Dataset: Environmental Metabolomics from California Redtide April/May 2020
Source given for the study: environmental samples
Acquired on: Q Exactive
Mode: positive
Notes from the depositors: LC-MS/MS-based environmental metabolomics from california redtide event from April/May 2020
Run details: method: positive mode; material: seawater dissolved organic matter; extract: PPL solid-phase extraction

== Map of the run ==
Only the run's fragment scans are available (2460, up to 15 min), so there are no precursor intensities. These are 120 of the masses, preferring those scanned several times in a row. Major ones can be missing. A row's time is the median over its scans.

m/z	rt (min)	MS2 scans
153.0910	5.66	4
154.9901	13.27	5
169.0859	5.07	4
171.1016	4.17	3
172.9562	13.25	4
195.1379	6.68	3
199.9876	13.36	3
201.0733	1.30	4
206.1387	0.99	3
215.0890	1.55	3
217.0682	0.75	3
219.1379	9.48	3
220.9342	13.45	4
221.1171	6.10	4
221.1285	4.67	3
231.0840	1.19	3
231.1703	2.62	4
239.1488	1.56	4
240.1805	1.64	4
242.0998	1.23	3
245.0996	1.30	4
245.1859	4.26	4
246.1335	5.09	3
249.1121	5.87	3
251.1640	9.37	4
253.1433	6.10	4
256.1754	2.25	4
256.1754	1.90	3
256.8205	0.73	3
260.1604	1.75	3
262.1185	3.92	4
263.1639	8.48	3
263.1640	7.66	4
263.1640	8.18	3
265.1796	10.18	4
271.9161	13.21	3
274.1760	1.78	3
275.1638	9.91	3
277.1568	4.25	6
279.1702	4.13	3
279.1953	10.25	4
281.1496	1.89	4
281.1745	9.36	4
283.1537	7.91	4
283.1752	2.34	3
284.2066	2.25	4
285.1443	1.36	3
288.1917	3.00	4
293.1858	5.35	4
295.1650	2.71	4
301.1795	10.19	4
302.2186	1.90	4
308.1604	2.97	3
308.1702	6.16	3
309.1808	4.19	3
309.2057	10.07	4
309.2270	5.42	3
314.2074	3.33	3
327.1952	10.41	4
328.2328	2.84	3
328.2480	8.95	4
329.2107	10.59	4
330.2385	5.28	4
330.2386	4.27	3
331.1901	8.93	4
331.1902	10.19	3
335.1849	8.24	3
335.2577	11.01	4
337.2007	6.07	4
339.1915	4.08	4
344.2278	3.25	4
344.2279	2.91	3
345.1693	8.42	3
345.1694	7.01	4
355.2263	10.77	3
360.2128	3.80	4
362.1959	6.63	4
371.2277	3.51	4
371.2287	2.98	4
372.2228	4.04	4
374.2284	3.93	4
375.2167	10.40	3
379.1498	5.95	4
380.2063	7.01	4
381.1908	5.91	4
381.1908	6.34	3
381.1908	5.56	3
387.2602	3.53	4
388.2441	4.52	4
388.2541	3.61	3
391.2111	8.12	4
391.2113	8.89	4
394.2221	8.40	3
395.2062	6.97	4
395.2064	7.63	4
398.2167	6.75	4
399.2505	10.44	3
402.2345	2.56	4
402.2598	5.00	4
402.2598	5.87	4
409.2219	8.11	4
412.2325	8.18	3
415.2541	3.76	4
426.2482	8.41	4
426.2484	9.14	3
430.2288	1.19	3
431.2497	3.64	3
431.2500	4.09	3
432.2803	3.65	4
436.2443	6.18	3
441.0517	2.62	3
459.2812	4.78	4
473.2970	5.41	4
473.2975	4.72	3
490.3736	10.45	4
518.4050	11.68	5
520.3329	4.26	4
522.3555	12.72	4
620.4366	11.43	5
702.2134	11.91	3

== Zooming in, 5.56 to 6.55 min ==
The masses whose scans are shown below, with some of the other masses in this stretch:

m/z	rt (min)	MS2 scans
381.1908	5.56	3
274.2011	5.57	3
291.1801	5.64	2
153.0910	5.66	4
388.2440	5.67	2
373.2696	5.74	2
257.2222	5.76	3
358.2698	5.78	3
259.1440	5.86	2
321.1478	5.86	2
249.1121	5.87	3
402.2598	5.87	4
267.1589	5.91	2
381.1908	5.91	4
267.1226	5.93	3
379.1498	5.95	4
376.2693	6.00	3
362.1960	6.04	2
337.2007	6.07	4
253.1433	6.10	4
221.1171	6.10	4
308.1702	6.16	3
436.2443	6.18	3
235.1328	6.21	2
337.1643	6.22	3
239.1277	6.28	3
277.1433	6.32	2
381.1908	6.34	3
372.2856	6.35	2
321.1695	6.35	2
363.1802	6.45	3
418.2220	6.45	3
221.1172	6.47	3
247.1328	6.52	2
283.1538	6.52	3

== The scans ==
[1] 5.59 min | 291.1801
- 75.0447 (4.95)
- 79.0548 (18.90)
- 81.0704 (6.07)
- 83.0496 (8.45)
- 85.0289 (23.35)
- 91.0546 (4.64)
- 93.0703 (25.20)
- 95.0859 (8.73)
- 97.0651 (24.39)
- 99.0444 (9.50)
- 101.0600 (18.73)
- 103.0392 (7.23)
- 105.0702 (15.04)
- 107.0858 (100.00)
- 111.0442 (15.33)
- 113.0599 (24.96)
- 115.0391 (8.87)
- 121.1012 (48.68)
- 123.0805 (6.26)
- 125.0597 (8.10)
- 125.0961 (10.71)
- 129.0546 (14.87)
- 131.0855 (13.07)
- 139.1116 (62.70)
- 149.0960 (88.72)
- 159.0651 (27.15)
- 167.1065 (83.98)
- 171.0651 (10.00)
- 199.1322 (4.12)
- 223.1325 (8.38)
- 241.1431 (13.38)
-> C14H27O6+; most likely C14H26O6 as [M+H]+. No structure assigned. Estimated probability 0.88.
Assigned peaks:
241.1431: C13H21O4+
223.1325: C13H19O3+
199.1322: C11H19O3+
159.0651: C7H11O4+
149.0960: C10H13O+
139.1116: C9H15O+
129.0546: C6H9O3+
125.0961: C8H13O+
125.0597: C7H9O2+
123.0805: C8H11O+
115.0391: C5H7O3+
113.0599: C6H9O2+
111.0442: C6H7O2+
107.0858: C8H11+
105.0702: C8H9+
103.0392: C4H7O3+
101.0600: C5H9O2+
99.0444: C5H7O2+
97.0651: C6H9O+
95.0859: C7H11+
93.0703: C7H9+
91.0546: C7H7+
85.0289: C4H5O2+
83.0496: C5H7O+
81.0704: C6H9+
79.0548: C6H7+
75.0447: C3H7O2+

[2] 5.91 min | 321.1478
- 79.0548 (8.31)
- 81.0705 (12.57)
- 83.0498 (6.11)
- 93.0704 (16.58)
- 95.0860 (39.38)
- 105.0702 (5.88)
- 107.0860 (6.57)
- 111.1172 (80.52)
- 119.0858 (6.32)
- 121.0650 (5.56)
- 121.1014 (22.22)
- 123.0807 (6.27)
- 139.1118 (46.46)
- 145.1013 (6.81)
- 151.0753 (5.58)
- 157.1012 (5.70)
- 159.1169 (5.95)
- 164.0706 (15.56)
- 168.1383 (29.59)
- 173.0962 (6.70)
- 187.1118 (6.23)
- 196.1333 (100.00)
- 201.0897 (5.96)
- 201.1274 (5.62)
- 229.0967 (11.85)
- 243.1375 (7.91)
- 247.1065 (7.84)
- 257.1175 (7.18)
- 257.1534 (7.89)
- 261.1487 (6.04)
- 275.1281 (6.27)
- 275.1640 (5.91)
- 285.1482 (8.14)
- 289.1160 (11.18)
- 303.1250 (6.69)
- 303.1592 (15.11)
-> Ion formula probably C13H25N2O5S+. Estimated probability 0.56.
Candidates for C13H24N2O5S [M+H]+, with the chance of each:
14% CCCCCCC=CC(=O)NCC(=O)NCCS(=O)(=O)O (in silico)
86% something else
Assigned peaks:
257.1175: C8H21N2O5S+
196.1333: C11H18NO2+
173.0962: C12H13O+
168.1383: C10H18NO+
164.0706: C9H10NO2+
159.1169: C12H15+
157.1012: C12H13+
151.0753: C9H11O2+
139.1118: C9H15O+
123.0807: C8H11O+
121.0650: C8H9O+
119.0858: C9H11+
111.1172: C8H15+
107.0860: C8H11+
105.0702: C8H9+
95.0860: C7H11+
93.0704: C7H9+
83.0498: C5H7O+
81.0705: C6H9+
79.0548: C6H7+

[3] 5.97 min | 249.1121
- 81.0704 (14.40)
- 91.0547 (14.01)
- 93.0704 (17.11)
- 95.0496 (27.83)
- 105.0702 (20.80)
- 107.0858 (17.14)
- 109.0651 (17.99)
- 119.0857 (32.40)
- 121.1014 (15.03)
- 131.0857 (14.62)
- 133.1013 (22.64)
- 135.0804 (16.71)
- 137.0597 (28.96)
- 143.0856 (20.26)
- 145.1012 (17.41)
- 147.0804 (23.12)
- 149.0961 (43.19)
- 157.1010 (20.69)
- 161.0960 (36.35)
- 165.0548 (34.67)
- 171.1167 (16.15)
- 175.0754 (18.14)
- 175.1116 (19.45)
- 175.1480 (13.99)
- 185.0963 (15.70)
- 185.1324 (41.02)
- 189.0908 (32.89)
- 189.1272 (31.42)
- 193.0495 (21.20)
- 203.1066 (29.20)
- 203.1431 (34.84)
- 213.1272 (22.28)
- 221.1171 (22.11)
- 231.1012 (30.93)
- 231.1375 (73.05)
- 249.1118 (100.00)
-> Composition C14H17O4+; not identified further. Estimated probability 0.99.
Assigned peaks:
249.1118: C14H17O4+ precursor
231.1012: C14H15O3+
221.1171: C13H17O3+
203.1066: C13H15O2+
193.0495: C10H9O4+
189.0908: C12H13O2+
185.0963: C13H13O+
175.1116: C12H15O+
175.0754: C11H11O2+
171.1167: C13H15+
165.0548: C9H9O3+
161.0960: C11H13O+
157.1010: C12H13+
149.0961: C10H13O+
147.0804: C10H11O+
143.0856: C11H11+
137.0597: C8H9O2+
119.0857: C9H11+
109.0651: C7H9O+
107.0858: C8H11+
105.0702: C8H9+
95.0496: C6H7O+
93.0704: C7H9+
91.0547: C7H7+
81.0704: C6H9+

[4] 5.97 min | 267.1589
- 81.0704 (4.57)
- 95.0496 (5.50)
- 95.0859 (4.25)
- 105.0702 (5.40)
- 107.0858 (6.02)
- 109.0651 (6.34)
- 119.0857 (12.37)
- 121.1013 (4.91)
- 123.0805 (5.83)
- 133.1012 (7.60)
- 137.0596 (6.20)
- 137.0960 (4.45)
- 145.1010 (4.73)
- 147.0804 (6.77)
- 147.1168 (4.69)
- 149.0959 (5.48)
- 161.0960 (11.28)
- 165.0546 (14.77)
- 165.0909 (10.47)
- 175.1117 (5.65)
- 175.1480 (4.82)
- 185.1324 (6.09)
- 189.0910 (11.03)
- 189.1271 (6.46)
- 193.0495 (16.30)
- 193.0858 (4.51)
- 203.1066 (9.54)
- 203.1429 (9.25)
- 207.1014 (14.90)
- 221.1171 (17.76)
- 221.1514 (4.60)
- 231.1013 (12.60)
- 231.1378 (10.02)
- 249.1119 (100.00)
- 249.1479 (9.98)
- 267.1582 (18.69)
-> Composition C15H23O4+; not identified further.

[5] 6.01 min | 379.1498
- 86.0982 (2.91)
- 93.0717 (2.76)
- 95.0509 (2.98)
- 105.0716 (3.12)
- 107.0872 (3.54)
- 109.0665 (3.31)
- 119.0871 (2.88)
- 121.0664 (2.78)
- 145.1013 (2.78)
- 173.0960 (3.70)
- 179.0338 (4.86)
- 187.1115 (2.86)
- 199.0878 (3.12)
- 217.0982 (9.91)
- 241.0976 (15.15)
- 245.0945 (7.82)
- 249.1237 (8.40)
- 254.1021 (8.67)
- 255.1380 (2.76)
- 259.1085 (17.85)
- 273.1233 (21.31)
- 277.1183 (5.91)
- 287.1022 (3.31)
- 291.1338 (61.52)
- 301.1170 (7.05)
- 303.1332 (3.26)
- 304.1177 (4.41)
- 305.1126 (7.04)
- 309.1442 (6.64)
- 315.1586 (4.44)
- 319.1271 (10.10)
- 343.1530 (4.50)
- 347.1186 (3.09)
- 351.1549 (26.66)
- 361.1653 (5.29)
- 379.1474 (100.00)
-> Neutral losses: CO to 351.1549, C6H10O5 to 217.0982. Tentative formulas, best first: C18H23N2O7+ 0.53. If right, neutral C18H22N2O7, [M+H]+. If C18H23N2O7+: assigned ions: 351.1549 C17H23N2O6+, 309.1442 C15H21N2O5+, 305.1126 C15H17N2O5+, 304.1177 C16H18NO5+, 303.1332 C16H19N2O4+, 291.1338 C15H19N2O4+, 287.1022 C15H15N2O4+, 277.1183 C14H17N2O4+, 273.1233 C15H17N2O3+, 259.1085 C14H15N2O3+, 255.1380 C17H19O2+, 254.1021 C12H16NO5+, 249.1237 C13H17N2O3+, 241.0976 C14H13N2O2+, 217.0982 C12H13N2O2+, 187.1115 C13H15O+, 179.0338 C9H7O4+, 173.0960 C12H13O+. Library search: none.

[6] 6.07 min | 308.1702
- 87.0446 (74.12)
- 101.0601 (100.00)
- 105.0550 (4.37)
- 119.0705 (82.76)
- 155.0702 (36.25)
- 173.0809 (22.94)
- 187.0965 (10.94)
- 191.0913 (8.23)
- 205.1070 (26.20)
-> [M+NH4]+ of C13H22O7; best candidate, uncertain: COC(=O)CC(C)OC(=O)CC(C)OC(=O)CC(C)O. Estimated probability 0.51. Class: Carboxylic acids and derivatives.
Candidates for C13H22O7 [M+NH4]+, with the chance of each:
51% COC(=O)CC(C)OC(=O)CC(C)OC(=O)CC(C)O
49% something else
Assigned peaks:
205.1070: C9H17O5+
191.0913: C8H15O5+
187.0965: C9H15O4+
173.0809: C8H13O4+
155.0702: C8H11O3+
119.0705: C5H11O3+
105.0550: C4H9O3+
101.0601: C5H9O2+
87.0446: C4H7O2+

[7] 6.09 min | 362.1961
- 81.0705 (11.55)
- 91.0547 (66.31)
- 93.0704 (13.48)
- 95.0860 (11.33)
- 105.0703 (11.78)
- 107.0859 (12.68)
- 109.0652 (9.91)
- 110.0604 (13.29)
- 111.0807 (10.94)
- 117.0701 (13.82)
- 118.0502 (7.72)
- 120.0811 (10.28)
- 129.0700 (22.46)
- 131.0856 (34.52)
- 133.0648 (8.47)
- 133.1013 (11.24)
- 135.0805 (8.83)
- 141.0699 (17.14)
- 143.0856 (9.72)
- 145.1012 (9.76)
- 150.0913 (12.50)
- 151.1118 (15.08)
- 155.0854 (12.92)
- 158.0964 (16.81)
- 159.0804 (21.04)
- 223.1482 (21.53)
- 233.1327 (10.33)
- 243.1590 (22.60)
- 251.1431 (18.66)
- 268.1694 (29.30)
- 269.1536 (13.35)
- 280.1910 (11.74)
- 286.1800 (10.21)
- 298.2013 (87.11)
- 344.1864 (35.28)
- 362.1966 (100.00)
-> Composition C20H28NO5+; not identified further. Estimated probability 1.00.
Assigned peaks:
362.1966: C20H28NO5+ precursor
344.1864: C20H26NO4+
286.1800: C18H24NO2+
280.1910: C16H26NO3+
269.1536: C18H21O2+
268.1694: C18H22NO+
251.1431: C18H19O+
243.1590: C13H23O4+
233.1327: C18H17+
223.1482: C17H19+
159.0804: C11H11O+
158.0964: C11H12N+
155.0854: C12H11+
151.1118: C10H15O+
150.0913: C9H12NO+
143.0856: C11H11+
141.0699: C11H9+
133.0648: C9H9O+
129.0700: C10H9+
120.0811: C8H10N+
118.0502: C4H8NO3+
117.0701: C9H9+
111.0807: C7H11O+
110.0604: C6H8NO+
109.0652: C7H9O+
107.0859: C8H11+
105.0703: C8H9+
95.0860: C7H11+
93.0704: C7H9+
91.0547: C7H7+
81.0705: C6H9+

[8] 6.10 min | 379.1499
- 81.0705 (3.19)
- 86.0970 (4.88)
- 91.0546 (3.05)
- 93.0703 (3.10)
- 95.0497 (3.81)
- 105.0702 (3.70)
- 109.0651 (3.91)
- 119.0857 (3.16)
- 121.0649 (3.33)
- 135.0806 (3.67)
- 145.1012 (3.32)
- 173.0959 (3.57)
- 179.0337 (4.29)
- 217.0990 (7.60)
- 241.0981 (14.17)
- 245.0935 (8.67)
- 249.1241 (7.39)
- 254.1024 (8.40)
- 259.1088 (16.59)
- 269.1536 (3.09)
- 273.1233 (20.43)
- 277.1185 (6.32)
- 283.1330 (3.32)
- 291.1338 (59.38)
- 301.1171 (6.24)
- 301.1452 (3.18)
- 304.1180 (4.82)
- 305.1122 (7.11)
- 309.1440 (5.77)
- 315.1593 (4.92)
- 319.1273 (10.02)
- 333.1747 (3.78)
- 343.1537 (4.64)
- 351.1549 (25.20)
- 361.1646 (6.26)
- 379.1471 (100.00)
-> Neutral losses: CO to 351.1549. Low-mass fragments fit 121.0649 C8H9O+, 119.0857 C9H11+, 109.0651 C7H9O+, 105.0702 C8H9+, 95.0497 C6H7O+, 93.0703 C7H9+, 91.0546 C7H7+, 86.0970 C5H12N+. No formula scored well. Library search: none.

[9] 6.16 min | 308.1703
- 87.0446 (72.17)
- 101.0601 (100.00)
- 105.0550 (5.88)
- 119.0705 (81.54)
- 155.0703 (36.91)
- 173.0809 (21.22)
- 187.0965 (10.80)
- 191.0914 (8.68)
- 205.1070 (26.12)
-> [M+NH4]+ of C13H22O7; best candidate, uncertain: COC(=O)CC(C)OC(=O)CC(C)OC(=O)CC(C)O. Estimated probability 0.51. Class: Carboxylic acids and derivatives.
Candidates for C13H22O7 [M+NH4]+, with the chance of each:
51% COC(=O)CC(C)OC(=O)CC(C)OC(=O)CC(C)O
49% something else
Assigned peaks:
205.1070: C9H17O5+
191.0914: C8H15O5+
187.0965: C9H15O4+
173.0809: C8H13O4+
155.0703: C8H11O3+
119.0705: C5H11O3+
105.0550: C4H9O3+
101.0601: C5H9O2+
87.0446: C4H7O2+

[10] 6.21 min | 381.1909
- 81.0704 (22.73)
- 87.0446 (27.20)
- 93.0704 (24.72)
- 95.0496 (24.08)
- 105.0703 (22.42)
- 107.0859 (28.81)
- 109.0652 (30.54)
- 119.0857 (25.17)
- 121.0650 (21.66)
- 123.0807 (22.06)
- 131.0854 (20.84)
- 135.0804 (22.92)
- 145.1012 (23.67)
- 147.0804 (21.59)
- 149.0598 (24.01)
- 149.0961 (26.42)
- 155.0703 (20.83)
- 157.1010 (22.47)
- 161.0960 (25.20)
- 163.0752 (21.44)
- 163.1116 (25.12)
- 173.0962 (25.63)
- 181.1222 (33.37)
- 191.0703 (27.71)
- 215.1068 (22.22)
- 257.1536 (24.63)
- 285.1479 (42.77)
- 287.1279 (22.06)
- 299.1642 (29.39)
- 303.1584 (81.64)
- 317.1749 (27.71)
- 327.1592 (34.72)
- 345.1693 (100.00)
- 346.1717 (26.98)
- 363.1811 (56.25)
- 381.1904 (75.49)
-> Neutral losses: H2O to 363.1811, 2 H2O to 345.1693, 3 H2O to 327.1592, CH2O2 + H2O to 317.1749. Low-mass fragments fit 163.1116 C11H15O+, 157.1010 C12H13+, 155.0703 C8H11O3+, 149.0961 C10H13O+, 123.0807 C8H11O+, 121.0650 C8H9O+, 119.0857 C9H11+, 109.0652 C7H9O+, 107.0859 C8H11+, 105.0703 C8H9+, 95.0496 C6H7O+, 93.0704 C7H9+, 87.0446 C4H7O2+. No formula scored well. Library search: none.

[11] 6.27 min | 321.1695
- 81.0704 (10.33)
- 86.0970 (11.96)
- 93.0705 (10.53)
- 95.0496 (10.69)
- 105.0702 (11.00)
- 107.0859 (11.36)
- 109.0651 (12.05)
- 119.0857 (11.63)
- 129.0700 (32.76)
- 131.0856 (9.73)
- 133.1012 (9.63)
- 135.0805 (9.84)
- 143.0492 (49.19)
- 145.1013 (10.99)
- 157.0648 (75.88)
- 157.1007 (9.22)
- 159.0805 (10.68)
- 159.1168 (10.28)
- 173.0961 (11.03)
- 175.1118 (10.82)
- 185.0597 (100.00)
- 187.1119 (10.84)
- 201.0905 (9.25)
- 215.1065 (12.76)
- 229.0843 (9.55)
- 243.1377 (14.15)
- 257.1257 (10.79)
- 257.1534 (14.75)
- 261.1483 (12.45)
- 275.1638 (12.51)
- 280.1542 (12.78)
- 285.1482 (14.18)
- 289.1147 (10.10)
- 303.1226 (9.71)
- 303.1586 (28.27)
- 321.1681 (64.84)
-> Neutral losses: H2O to 303.1586, 2 H2O to 285.1482, CH2O2 to 275.1638, CH2O2 + H2O to 257.1534. Low-mass fragments fit 159.1168 C12H15+, 129.0700 C10H9+, 119.0857 C9H11+, 109.0651 C7H9O+, 107.0859 C8H11+, 105.0702 C8H9+, 95.0496 C6H7O+, 86.0970 C5H12N+, 81.0704 C6H9+. No formula scored well. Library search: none.

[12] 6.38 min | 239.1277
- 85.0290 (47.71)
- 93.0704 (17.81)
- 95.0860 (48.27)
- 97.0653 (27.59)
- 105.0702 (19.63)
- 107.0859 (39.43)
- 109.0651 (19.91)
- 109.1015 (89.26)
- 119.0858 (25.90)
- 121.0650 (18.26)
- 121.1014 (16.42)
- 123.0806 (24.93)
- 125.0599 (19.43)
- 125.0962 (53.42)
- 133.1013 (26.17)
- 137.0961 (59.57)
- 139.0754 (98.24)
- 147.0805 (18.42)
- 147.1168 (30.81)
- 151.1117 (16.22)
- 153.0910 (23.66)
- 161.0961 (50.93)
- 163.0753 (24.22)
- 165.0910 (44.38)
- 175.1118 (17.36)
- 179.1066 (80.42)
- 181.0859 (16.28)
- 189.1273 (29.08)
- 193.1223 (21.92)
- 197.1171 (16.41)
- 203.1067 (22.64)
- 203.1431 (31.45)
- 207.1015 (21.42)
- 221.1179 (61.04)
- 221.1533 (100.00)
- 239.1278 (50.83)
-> Composition C13H19O4+; not identified further. Estimated probability 1.00.
Assigned peaks:
239.1278: C13H19O4+ precursor
221.1179: C13H17O3+
207.1015: C12H15O3+
203.1067: C13H15O2+
197.1171: C11H17O3+
193.1223: C12H17O2+
181.0859: C10H13O3+
179.1066: C11H15O2+
175.1118: C12H15O+
165.0910: C10H13O2+
163.0753: C10H11O2+
161.0961: C11H13O+
153.0910: C9H13O2+
151.1117: C10H15O+
147.1168: C11H15+
147.0805: C10H11O+
139.0754: C8H11O2+
137.0961: C9H13O+
125.0962: C8H13O+
125.0599: C7H9O2+
123.0806: C8H11O+
121.0650: C8H9O+
119.0858: C9H11+
109.1015: C8H13+
109.0651: C7H9O+
107.0859: C8H11+
105.0702: C8H9+
97.0653: C6H9O+
95.0860: C7H11+
93.0704: C7H9+
85.0290: C4H5O2+

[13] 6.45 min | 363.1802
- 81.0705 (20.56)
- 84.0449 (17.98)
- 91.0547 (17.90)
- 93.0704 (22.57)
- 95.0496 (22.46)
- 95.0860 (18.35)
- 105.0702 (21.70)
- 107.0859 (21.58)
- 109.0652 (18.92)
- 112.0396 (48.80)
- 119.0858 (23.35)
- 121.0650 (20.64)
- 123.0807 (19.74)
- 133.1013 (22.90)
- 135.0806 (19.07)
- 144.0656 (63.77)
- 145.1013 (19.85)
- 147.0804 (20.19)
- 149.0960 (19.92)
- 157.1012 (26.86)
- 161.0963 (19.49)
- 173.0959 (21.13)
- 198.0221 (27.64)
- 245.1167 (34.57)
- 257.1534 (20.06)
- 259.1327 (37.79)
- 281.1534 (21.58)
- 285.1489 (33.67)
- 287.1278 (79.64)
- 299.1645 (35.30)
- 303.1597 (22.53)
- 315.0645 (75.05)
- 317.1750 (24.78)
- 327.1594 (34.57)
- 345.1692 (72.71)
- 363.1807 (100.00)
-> C20H27O6+; most likely C20H26O6 as [M+H]+. No structure assigned. Estimated probability 0.83.
Assigned peaks:
363.1807: C20H27O6+ precursor
345.1692: C20H25O5+
327.1594: C20H23O4+
317.1750: C19H25O4+
303.1597: C18H23O4+
299.1645: C19H23O3+
287.1278: C17H19O4+
285.1489: C18H21O3+
281.1534: C19H21O2+
259.1327: C16H19O3+
257.1534: C17H21O2+
245.1167: C15H17O3+
173.0959: C12H13O+
161.0963: C11H13O+
157.1012: C12H13+
149.0960: C10H13O+
147.0804: C10H11O+
123.0807: C8H11O+
121.0650: C8H9O+
119.0858: C9H11+
109.0652: C7H9O+
107.0859: C8H11+
105.0702: C8H9+
95.0860: C7H11+
95.0496: C6H7O+
93.0704: C7H9+
91.0547: C7H7+
81.0705: C6H9+

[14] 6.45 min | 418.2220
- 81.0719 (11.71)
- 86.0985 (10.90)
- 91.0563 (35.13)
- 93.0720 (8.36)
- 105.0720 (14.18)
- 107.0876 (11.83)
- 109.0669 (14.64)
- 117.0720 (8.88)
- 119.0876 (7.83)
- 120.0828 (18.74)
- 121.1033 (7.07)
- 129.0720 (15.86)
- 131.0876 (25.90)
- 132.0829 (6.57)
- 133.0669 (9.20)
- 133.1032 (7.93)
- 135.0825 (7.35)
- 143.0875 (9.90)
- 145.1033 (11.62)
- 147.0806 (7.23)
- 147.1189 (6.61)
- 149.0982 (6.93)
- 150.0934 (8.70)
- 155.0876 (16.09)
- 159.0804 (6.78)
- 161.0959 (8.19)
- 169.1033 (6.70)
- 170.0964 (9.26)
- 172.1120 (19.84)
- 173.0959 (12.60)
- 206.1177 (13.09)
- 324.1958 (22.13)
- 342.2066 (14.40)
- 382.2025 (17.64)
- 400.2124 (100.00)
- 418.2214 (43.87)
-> Composition C23H32NO6+; not identified further. This scan alone may not settle the call. Estimated probability 0.96.
Assigned peaks:
418.2214: C23H32NO6+ precursor
400.2124: C23H30NO5+
382.2025: C23H28NO4+
342.2066: C21H28NO3+
324.1958: C21H26NO2+
206.1177: C12H16NO2+
173.0959: C12H13O+
172.1120: C12H14N+
170.0964: C12H12N+
161.0959: C11H13O+
159.0804: C11H11O+
147.0806: C10H11O+

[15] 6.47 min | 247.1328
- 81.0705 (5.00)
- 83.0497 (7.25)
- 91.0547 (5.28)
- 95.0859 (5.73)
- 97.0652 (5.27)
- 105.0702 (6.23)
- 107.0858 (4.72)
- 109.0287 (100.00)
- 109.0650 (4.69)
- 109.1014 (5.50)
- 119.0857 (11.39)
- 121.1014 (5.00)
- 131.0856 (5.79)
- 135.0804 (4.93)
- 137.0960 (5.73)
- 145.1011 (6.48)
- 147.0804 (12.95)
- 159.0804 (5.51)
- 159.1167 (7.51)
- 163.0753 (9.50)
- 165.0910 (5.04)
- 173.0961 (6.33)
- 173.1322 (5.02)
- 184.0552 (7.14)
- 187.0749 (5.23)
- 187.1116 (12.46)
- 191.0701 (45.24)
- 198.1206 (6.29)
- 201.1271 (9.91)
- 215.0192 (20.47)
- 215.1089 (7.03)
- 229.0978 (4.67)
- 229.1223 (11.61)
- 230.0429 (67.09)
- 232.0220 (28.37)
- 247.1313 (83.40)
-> Neutral losses: H2O to 229.1223, C4H8 to 191.0701, C2H4O2 to 187.1116. Low-mass fragments fit 173.1322 C13H17+, 159.1167 C12H15+, 137.0960 C9H13O+, 119.0857 C9H11+, 109.1014 C8H13+, 109.0287 C6H5O2+, 105.0702 C8H9+, 97.0652 C6H9O+, 95.0859 C7H11+, 91.0547 C7H7+. No formula scored well. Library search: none.

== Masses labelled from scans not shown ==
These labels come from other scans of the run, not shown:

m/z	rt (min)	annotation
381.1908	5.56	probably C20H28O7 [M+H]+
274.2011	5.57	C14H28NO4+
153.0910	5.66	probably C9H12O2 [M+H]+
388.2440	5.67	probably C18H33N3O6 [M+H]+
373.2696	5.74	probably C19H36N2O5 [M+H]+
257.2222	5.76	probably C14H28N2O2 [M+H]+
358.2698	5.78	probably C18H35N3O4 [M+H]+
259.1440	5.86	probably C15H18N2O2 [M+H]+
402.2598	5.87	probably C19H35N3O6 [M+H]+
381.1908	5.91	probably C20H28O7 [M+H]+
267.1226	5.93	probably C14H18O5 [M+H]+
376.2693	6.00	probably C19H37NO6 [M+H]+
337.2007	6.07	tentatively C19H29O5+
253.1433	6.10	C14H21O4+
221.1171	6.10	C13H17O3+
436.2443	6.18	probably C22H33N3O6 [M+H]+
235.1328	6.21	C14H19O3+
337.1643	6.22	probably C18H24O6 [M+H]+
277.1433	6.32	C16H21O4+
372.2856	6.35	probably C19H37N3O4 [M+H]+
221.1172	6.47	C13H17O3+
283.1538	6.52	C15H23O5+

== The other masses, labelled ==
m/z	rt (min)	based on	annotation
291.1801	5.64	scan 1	probably C14H26O6 [M+H]+
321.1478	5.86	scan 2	tentatively C13H25N2O5S+
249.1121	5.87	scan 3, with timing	probably [M+H-H2O]+ of the molecule that gives 267.1226 (C14H18O5)
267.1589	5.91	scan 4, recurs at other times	probably C15H23O4+ (perhaps background, or a peak's tail)
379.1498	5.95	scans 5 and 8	no label
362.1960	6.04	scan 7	C20H28NO5+
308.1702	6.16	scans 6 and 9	tentatively COC(=O)CC(C)OC(=O)CC(C)OC(=O)CC(C)O, C13H22O7 [M+NH4]+
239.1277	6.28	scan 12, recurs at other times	C13H19O4+ (perhaps background, or a peak's tail)
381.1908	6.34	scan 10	no label
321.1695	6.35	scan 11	no label
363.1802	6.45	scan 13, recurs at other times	probably C20H26O6 [M+H]+ (perhaps background, or a peak's tail)
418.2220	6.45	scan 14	probably C23H32NO6+
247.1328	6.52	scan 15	no label

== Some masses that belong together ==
- At 5.93 min, 2 masses probably come from one molecule, C14H18O5: 267.1226 [M+H]+ and 249.1121 [M+H-H2O]+.